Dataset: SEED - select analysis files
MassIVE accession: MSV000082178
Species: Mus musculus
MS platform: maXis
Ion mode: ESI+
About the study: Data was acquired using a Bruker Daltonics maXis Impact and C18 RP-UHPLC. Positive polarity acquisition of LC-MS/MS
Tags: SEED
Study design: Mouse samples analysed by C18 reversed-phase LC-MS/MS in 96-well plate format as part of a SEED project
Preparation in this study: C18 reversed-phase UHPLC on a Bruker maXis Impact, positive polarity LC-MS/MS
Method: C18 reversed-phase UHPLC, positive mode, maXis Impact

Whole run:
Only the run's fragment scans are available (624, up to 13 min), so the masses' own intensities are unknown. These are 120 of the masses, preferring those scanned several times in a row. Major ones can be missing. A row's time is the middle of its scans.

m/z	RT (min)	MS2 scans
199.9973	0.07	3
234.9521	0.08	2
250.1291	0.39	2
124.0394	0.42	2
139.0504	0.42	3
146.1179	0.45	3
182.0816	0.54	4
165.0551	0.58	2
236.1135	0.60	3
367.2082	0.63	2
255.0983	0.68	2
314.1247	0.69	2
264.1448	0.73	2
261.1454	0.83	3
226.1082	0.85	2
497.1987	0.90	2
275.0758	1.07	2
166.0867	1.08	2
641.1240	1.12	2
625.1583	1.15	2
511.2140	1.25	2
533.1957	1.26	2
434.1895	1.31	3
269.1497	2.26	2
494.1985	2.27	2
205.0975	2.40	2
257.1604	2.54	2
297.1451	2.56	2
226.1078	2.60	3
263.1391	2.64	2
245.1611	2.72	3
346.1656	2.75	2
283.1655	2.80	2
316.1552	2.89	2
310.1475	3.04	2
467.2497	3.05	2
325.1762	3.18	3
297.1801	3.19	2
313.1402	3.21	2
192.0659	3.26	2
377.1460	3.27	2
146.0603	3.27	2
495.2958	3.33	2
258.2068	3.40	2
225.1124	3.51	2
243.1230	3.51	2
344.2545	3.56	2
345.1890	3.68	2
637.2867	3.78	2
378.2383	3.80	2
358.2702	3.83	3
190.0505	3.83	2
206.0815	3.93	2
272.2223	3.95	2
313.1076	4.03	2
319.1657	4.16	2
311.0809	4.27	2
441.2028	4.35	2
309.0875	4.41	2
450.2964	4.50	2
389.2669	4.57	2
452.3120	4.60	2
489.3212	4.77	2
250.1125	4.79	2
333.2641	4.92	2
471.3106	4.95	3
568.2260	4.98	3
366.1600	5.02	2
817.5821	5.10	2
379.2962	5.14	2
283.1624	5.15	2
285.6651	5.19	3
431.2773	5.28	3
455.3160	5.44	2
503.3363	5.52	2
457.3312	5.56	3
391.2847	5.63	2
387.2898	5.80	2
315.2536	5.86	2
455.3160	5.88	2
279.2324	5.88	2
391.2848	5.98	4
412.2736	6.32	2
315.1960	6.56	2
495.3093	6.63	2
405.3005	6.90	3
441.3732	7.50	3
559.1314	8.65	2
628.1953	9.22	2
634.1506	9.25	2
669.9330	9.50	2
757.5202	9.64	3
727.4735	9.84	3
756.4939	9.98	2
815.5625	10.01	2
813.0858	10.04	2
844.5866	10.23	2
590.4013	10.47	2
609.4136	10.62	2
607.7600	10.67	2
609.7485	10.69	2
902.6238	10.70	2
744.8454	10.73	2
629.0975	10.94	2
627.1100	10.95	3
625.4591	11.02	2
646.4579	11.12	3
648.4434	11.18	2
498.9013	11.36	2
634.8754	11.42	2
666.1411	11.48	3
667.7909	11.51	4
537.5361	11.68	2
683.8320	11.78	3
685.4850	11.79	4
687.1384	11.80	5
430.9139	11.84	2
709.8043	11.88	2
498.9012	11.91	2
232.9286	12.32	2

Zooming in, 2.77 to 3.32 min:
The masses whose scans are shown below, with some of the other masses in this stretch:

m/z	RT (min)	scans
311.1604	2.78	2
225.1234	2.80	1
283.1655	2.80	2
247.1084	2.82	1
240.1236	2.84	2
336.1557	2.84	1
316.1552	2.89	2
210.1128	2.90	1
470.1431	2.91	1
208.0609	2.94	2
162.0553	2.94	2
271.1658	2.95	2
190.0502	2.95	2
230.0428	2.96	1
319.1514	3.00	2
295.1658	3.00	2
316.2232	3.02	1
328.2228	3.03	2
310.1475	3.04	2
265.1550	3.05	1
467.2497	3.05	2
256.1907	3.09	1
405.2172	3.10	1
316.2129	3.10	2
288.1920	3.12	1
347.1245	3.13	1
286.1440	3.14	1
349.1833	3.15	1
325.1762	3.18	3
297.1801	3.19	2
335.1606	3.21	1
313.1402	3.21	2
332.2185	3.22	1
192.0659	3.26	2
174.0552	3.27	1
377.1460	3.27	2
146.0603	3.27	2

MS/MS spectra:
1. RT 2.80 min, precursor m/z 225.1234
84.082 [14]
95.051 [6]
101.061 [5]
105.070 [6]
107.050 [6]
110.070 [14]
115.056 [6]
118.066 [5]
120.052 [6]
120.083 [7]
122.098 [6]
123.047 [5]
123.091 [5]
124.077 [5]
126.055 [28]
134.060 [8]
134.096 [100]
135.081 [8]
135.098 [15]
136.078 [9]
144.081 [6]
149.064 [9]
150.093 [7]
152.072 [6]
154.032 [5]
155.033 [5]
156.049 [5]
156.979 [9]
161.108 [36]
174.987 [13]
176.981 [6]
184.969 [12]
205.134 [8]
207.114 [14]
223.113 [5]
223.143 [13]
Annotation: Composition C11H17N2O3+; not identified further.
Fragment ions:
  84.082: C5H10N+
  105.070: C8H9+
  107.050: C7H7O+
  123.091: C7H11N2+
  126.055: C6H8NO2+ (C5H9NO lost)
  134.060: C8H8NO+ (C3H9NO2 lost)
  134.096: C9H12N+ (C2H5NO3 lost)
  135.081: C9H11O+ (C2H6N2O2 lost)
  144.081: C10H10N+
  161.108: C10H13N2+ (CH2O2 + H2O lost)
  207.114: C11H15N2O2+ (H2O lost)

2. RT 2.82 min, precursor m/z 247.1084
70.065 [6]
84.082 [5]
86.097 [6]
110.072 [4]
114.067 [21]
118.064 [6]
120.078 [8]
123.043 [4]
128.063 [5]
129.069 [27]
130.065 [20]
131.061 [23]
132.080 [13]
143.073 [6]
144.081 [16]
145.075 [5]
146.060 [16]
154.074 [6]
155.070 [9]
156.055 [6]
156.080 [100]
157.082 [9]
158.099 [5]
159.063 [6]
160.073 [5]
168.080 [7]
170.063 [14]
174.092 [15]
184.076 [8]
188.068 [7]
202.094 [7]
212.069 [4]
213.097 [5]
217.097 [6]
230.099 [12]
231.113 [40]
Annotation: Ion C13H15N2O3+, likely [M+H]+ of C13H14N2O3; structure open.
Possible structures for C13H14N2O3 [M+H]+ (probability):
  O=C(O)C1Cc2c([nH]c3ccccc23)C(CO)N1 38%
  3-(2-acetyl-1H-indol-3-yl)-2-aminopropanoic acid, CC(=O)c1[nH]c2ccccc2c1CC(N)C(=O)O 4%
  3-(3-acetylindol-3-yl)-2-aminopropanoic acid, CC(=O)C1(CC(N)C(=O)O)C=Nc2ccccc21 3%
  none of these 55%
Fragment ions:
  70.065: C4H8N+
  118.064: C8H8N+
  123.043: C7H7O2+
  129.069: C10H9+
  130.065: C9H8N+
  132.080: C9H10N+
  144.081: C10H10N+
  145.075: C9H9N2+
  146.060: C9H8NO+
  155.070: C8H11O3+ (C5H4N2 lost)
  156.080: C11H10N+ (C2H5NO3 lost)
  174.092: C11H12NO+ (C2H3NO2 lost)
  184.076: C12H10NO+ (CH5NO2 lost)
  217.097: C12H13N2O2+ (CH2O lost)

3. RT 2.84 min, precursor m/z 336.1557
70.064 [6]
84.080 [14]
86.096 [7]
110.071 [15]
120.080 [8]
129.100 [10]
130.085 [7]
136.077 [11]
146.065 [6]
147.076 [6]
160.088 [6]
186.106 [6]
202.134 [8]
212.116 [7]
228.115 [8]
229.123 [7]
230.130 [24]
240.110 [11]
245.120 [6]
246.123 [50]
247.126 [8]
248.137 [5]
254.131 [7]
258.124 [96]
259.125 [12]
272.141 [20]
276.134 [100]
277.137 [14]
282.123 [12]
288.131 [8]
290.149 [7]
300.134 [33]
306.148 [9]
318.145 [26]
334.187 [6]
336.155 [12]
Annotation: Ion C16H22N3O5+, likely [M+H]+ of C16H21N3O5; structure open.
Fragment ions:
  70.064: C4H8N+
  84.080: C5H10N+
  86.096: C5H12N+
  110.071: C5H8N3+
  120.080: C8H10N+
  130.085: C6H12NO2+
  147.076: C5H11N2O3+
  202.134: C12H16N3+
  229.123: C15H17O2+
  230.130: C15H18O2+•
  240.110: C11H16N2O4+•
  246.123: C13H16N3O2+ (C3H6O3 lost)
  258.124: C14H16N3O2+ (C2H6O3 lost)
  276.134: C14H18N3O3+ (C2H4O2 lost)
  282.123: C16H16N3O2+ (3 H2O lost)
  290.149: C15H20N3O3+ (CH2O2 lost)
  300.134: C16H18N3O3+ (2 H2O lost)
  318.145: C16H20N3O4+ (H2O lost)
  336.155: C16H22N3O5+ (precursor)

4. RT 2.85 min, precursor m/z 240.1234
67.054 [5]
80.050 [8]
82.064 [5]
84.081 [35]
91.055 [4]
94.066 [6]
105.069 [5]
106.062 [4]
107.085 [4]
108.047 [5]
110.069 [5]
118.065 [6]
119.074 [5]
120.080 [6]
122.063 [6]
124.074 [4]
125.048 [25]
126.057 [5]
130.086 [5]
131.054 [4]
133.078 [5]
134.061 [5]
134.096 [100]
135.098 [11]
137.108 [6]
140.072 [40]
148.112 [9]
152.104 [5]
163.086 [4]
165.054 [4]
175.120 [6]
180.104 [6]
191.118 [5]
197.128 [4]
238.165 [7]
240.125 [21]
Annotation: Tentative composition C12H18NO4+. This spectrum alone may not be enough to confirm it.
Fragment ions:
  67.054: C5H7+
  80.050: C5H6N+
  84.081: C5H10N+
  91.055: C7H7+
  105.069: C8H9+
  107.085: C8H11+
  118.065: C8H8N+
  125.048: C6H7NO2+•
  130.086: C6H12NO2+
  134.061: C8H8NO+
  134.096: C9H12N+
  140.072: C7H10NO2+
  148.112: C10H14N+ (C2H4O4 lost)
  165.054: C9H9O3+ (C3H9NO lost)
  240.125: C12H18NO4+ (precursor)

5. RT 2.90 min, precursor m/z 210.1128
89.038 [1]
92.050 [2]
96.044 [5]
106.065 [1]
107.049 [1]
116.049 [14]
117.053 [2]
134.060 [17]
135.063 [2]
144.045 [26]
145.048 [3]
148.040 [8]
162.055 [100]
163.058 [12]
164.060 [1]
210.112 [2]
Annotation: Composition C11H16NO3+; not identified further.
Fragment ions:
  96.044: C5H6NO+
  116.049: C8H6N+
  134.060: C8H8NO+ (C3H8O2 lost)
  144.045: C9H6NO+
  148.040: C8H6NO2+
  162.055: C9H8NO2+
  210.112: C11H16NO3+ (precursor)

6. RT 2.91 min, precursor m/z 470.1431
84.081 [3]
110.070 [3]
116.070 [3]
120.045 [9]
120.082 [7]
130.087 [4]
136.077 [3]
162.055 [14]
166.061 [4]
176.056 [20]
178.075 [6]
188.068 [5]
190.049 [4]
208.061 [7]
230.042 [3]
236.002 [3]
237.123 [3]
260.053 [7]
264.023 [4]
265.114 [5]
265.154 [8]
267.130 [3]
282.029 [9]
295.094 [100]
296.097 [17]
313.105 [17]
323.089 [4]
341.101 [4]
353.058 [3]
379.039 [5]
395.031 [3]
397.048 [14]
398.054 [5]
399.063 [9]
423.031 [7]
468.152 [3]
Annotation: Ion C20H20N7O7+, likely [M+H]+ of C20H19N7O7; structure open. Class: Carboxylic acids and derivatives.
Fragment ions:
  120.045: C7H6NO+
  120.082: C8H10N+
  162.055: C9H8NO2+
  188.068: C7H6N7+
  208.061: C10H10NO4+
  260.053: C9H6N7O3+
  295.094: C14H11N6O2+
  313.105: C14H13N6O3+
  323.089: C15H11N6O3+

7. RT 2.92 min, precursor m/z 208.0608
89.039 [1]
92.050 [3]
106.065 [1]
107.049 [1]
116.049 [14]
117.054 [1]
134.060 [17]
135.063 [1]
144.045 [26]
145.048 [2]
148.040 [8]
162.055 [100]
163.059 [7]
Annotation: Ion C10H10NO4+, likely [M+H]+ of C10H9NO4; structure open. Class: Indoles and derivatives.
Possible structures for C10H9NO4 [M+H]+ (probability):
  2-(7-hydroxy-2-oxo-1,3-dihydroindol-3-yl)acetic acid, O=C(O)CC1C(=O)Nc2c(O)cccc21 14%
  2-(6-hydroxy-2-oxo-1,3-dihydroindol-3-yl)acetic acid, O=C(O)CC1C(=O)Nc2cc(O)ccc21 5%
  2-(5-hydroxy-2-oxo-1,3-dihydroindol-3-yl)acetic acid, O=C(O)CC1C(=O)Nc2ccc(O)cc21 (in silico) 3%
  none of these 78%
Fragment ions:
  116.049: C8H6N+ (C2H4O4 lost)
  134.060: C8H8NO+ (C2H2O3 lost)
  144.045: C9H6NO+ (CH2O2 + H2O lost)
  148.040: C8H6NO2+ (C2H4O2 lost)
  162.055: C9H8NO2+ (CH2O2 lost)

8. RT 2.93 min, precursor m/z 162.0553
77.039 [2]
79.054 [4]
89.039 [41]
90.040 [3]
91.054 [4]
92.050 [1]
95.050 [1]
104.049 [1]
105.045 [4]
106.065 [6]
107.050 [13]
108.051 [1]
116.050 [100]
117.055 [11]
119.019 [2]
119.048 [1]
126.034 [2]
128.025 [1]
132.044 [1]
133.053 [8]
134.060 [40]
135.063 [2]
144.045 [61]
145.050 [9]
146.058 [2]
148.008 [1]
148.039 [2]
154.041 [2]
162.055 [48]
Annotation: Composition C9H8NO2+; not identified further. Class: Quinolines and derivatives.
Fragment ions:
  89.039: C7H5+ (C2H3NO2 lost)
  106.065: C7H8N+ (C2O2 lost)
  107.050: C7H7O+ (C2HNO lost)
  116.050: C8H6N+ (CH2O2 lost)
  134.060: C8H8NO+ (CO lost)
  144.045: C9H6NO+ (H2O lost)
  162.055: C9H8NO2+ (precursor)

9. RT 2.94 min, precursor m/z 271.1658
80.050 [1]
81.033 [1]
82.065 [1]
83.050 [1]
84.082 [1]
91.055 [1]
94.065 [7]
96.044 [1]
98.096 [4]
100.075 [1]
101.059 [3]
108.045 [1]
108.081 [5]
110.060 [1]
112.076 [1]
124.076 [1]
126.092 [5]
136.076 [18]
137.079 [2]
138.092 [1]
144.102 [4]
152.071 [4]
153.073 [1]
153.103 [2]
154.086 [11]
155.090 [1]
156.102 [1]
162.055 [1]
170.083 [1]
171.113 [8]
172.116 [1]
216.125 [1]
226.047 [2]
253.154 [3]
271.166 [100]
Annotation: Ion C13H23N2O4+, likely [M+H]+ of C13H22N2O4; structure open.
Possible structures for C13H22N2O4 [M+H]+ (probability):
  O=C(O)CCCCN=CCC=NCCCCC(=O)O (in silico) 10%
  none of these 90%
Fragment ions:
  80.050: C5H6N+
  82.065: C5H8N+
  84.082: C5H10N+
  91.055: C7H7+
  94.065: C6H8N+
  96.044: C5H6NO+
  98.096: C6H12N+
  100.075: C5H10NO+
  101.059: C5H9O2+
  108.045: C6H6NO+
  108.081: C7H10N+
  110.060: C6H8NO+
  126.092: C7H12NO+
  136.076: C8H10NO+
  138.092: C8H12NO+
  144.102: C7H14NO2+
  152.071: C8H10NO2+
  153.103: C8H13N2O+
  154.086: C8H12NO2+
  171.113: C8H15N2O2+
  253.154: C13H21N2O3+ (H2O lost)
  271.166: C13H23N2O4+ (precursor)

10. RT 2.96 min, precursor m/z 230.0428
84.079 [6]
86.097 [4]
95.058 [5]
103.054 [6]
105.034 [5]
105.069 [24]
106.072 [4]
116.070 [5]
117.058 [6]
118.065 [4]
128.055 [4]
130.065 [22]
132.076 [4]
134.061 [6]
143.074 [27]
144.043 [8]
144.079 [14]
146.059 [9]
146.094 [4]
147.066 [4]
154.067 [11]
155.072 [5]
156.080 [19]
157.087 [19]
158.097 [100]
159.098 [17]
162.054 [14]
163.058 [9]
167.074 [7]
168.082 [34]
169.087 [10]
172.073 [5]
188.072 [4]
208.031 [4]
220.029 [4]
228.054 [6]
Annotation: Elutes with scan 7, and together they fit one molecule, C10H9NO4, as [M+H]+ there and [M+Na]+ here. So this ion is probably C10H9NNaO4+.

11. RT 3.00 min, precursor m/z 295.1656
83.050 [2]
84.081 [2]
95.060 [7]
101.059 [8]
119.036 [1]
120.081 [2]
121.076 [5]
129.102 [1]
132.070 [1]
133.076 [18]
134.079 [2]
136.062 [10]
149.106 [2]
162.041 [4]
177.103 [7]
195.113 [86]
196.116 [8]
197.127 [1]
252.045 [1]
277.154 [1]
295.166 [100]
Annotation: Tentative composition C15H23N2O4+.
Fragment ions:
  95.060: C5H7N2+
  101.059: C5H9O2+
  121.076: C7H9N2+
  133.076: C8H9N2+
  136.062: C7H8N2O+•
  177.103: C10H13N2O+
  195.113: C10H15N2O2+

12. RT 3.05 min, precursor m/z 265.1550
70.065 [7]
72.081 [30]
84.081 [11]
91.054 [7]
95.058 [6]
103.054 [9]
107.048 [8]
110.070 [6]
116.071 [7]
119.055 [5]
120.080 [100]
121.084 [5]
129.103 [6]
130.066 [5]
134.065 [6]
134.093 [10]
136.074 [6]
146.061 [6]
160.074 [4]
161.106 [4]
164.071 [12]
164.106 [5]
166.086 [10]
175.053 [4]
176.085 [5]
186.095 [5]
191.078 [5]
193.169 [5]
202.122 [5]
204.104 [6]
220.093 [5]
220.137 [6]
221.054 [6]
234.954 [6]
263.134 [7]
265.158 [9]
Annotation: Ion C14H21N2O3+, likely [M+H]+ of C14H20N2O3; structure open. Class: Carboxylic acids and derivatives.
Possible structures for C14H20N2O3 [M+H]+ (probability):
  Valylphenylalanine, CC(C)C(N)C(=O)NC(Cc1ccccc1)C(=O)O 7%
  Phenylalanylvaline, CC(C)C(NC(=O)C(N)Cc1ccccc1)C(=O)O 7%
  none of these 86%
Fragment ions:
  70.065: C4H8N+
  72.081: C4H10N+
  84.081: C5H10N+
  91.054: C7H7+
  103.054: C8H7+
  107.048: C7H7O+
  116.071: C5H10NO2+
  120.080: C8H10N+
  129.103: C6H13N2O+
  146.061: C9H8NO+
  161.106: C10H13N2+
  164.071: C9H10NO2+
  164.106: C10H14NO+
  166.086: C9H12NO2+ (C5H9NO lost)
  193.169: C12H21N2+ (C2O3 lost)
  202.122: C13H16NO+ (CH5NO2 lost)

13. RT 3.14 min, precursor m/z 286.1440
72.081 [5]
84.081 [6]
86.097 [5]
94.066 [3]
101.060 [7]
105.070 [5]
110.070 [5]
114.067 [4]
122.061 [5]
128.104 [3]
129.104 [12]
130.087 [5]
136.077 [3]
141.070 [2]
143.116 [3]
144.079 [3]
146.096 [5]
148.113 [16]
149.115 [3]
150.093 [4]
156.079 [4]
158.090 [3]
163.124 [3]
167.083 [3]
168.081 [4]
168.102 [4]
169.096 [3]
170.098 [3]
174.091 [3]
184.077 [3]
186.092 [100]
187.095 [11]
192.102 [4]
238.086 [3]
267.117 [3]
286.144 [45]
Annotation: Ion C17H20NO3+, likely [M+H]+ of C17H19NO3; structure open.
Fragment ions:
  72.081: C4H10N+
  84.081: C5H10N+
  86.097: C5H12N+
  101.060: C5H9O2+
  105.070: C8H9+
  146.096: C10H12N+
  148.113: C10H14N+
  168.081: C12H10N+
  186.092: C12H12NO+
  192.102: C11H14NO2+ (C6H6O lost)
  286.144: C17H20NO3+ (precursor)

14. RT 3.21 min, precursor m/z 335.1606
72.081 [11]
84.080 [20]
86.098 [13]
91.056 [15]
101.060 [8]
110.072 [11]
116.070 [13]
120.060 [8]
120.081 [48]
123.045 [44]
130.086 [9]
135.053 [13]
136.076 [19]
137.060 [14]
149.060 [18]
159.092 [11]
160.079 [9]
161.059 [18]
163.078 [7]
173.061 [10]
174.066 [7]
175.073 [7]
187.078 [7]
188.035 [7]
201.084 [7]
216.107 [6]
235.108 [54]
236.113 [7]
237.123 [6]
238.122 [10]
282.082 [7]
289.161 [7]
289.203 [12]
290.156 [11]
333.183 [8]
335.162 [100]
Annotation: Low-mass fragments fit 159.092 C10H11N2+, 137.060 C8H9O2+, 136.076 C8H10NO+, 123.045 C7H7O2+, 120.081 C8H10N+, 116.070 C5H10NO2+, 101.060 C5H9O2+, 72.081 C4H10N+. Candidate ion formulas, none certain: C17H23N2O5+ 0.45. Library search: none.

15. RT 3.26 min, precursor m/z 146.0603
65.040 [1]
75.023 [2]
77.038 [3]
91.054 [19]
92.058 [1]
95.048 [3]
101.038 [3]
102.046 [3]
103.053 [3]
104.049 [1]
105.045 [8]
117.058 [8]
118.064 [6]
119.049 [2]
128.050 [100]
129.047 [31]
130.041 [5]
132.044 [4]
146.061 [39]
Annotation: Composition C9H8NO+; not identified further. Class: Isoquinolines and derivatives. May be an in-source fragment.
Fragment ions:
  91.054: C7H7+ (C2HNO lost)
  118.064: C8H8N+ (CO lost)
  128.050: C9H6N+ (H2O lost)
  146.061: C9H8NO+ (precursor)

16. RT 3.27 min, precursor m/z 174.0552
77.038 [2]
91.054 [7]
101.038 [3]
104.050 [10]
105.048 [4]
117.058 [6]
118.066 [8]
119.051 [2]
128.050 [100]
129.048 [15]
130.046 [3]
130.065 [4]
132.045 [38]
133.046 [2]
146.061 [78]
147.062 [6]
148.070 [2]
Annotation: Composition C10H8NO2+; not identified further. Class: Indoles and derivatives.
Fragment ions:
  91.054: C7H7+ (C3HNO2 lost)
  104.050: C7H6N+ (C3H2O2 lost)
  118.066: C8H8N+ (C2O2 lost)
  128.050: C9H6N+ (CH2O2 lost)
  132.045: C8H6NO+ (C2H2O lost)
  146.061: C9H8NO+ (CO lost)

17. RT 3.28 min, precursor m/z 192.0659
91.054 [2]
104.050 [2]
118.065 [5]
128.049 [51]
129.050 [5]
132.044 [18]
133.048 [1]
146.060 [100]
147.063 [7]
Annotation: (2-oxo-2,3-dihydro-1H-indol-3-yl)acetic acid, C10H9NO3, [M+H]+, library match (level 2). SMILES O=C(O)CC1C(O)=Nc2ccccc21 The isomer 2-oxo-1,2,3,4-tetrahydroquinoline-4-carboxylic acid (O=C1CC(C(=O)O)c2ccccc2N1) fits about as well.
Fragment ions:
  91.054: C7H7+
  104.050: C7H6N+ (C3H4O3 lost)
  118.065: C8H8N+ (C2H2O3 lost)
  128.049: C9H6N+ (CH2O2 + H2O lost)
  132.044: C8H6NO+ (C2H4O2 lost)
  146.060: C9H8NO+ (CH2O2 lost)

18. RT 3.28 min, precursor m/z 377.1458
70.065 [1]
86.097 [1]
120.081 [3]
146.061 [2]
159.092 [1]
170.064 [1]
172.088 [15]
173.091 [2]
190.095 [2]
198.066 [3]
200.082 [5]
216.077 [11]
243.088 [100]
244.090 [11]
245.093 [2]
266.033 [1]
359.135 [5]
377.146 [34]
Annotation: Formula C17H20N4O6, ion [M+H]+. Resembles Riboflavin (OC(C(O)CO)C(O)Cn1c2nc(=O)[nH]c(=O)c-2nc2cc(C)c(C)cc21) but not peak for peak; possibly an isomer. (Organoheterocyclic compounds > Pteridines and derivatives).
Fragment ions:
  172.088: C10H10N3+
  198.066: C11H8N3O+
  200.082: C11H10N3O+
  243.088: C12H11N4O2+
  359.135: C17H19N4O5+ (H2O lost)
  377.146: C17H21N4O6+ (precursor)

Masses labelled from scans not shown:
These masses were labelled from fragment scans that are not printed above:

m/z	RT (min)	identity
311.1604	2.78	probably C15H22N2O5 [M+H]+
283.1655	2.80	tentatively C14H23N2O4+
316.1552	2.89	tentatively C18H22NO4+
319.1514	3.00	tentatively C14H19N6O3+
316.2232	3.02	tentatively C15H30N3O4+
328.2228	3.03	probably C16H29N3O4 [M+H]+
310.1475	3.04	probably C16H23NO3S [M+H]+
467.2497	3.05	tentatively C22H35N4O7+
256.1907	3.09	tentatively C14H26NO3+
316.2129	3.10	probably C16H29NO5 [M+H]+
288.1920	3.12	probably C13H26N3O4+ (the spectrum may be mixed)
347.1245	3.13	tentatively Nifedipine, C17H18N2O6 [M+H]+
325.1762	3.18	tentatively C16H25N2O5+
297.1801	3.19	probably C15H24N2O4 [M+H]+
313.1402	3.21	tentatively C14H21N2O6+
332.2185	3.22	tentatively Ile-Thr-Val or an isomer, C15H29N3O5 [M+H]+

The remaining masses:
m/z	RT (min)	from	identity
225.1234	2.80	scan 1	C11H17N2O3+
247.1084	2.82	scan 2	probably C13H14N2O3 [M+H]+
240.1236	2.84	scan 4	tentatively C12H18NO4+
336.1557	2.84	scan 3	probably C16H21N3O5 [M+H]+
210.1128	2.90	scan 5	C11H16NO3+
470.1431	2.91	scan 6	probably C20H19N7O7 [M+H]+
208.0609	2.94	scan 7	probably C10H9NO4 [M+H]+
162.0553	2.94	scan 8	C9H8NO2+
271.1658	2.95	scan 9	probably C13H22N2O4 [M+H]+
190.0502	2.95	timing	probably [M+H-H2O]+ of the molecule that gives 208.0609 (C10H9NO4)
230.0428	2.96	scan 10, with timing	probably [M+Na]+ of the molecule that gives 208.0609 (C10H9NO4)
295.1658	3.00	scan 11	tentatively C15H23N2O4+
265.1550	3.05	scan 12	probably C14H20N2O3 [M+H]+
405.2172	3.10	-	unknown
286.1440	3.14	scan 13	probably C17H19NO3 [M+H]+
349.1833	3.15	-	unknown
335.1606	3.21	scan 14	unknown
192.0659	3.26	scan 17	putatively (2-oxo-2,3-dihydro-1H-indol-3-yl)acetic acid or an isomer, C10H9NO3 [M+H]+
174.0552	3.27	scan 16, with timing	probably [M+H-H2O]+ of the molecule that gives 192.0659 (putatively (2-oxo-2,3-dihydro-1H-indol-3-yl)acetic acid or an isomer)
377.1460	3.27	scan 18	tentatively Riboflavin or an isomer, C17H20N4O6 [M+H]+
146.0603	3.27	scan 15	C9H8NO+

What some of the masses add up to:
- At 2.94 min, 3 masses probably come from one molecule, C10H9NO4: 208.0609 [M+H]+, 230.0428 [M+Na]+ and 190.0502 [M+H-H2O]+.
- At 3.26 min, 2 masses probably come from one molecule, putatively (2-oxo-2,3-dihydro-1H-indol-3-yl)acetic acid or an isomer (C10H9NO3): 192.0659 [M+H]+ and 174.0552 [M+H-H2O]+.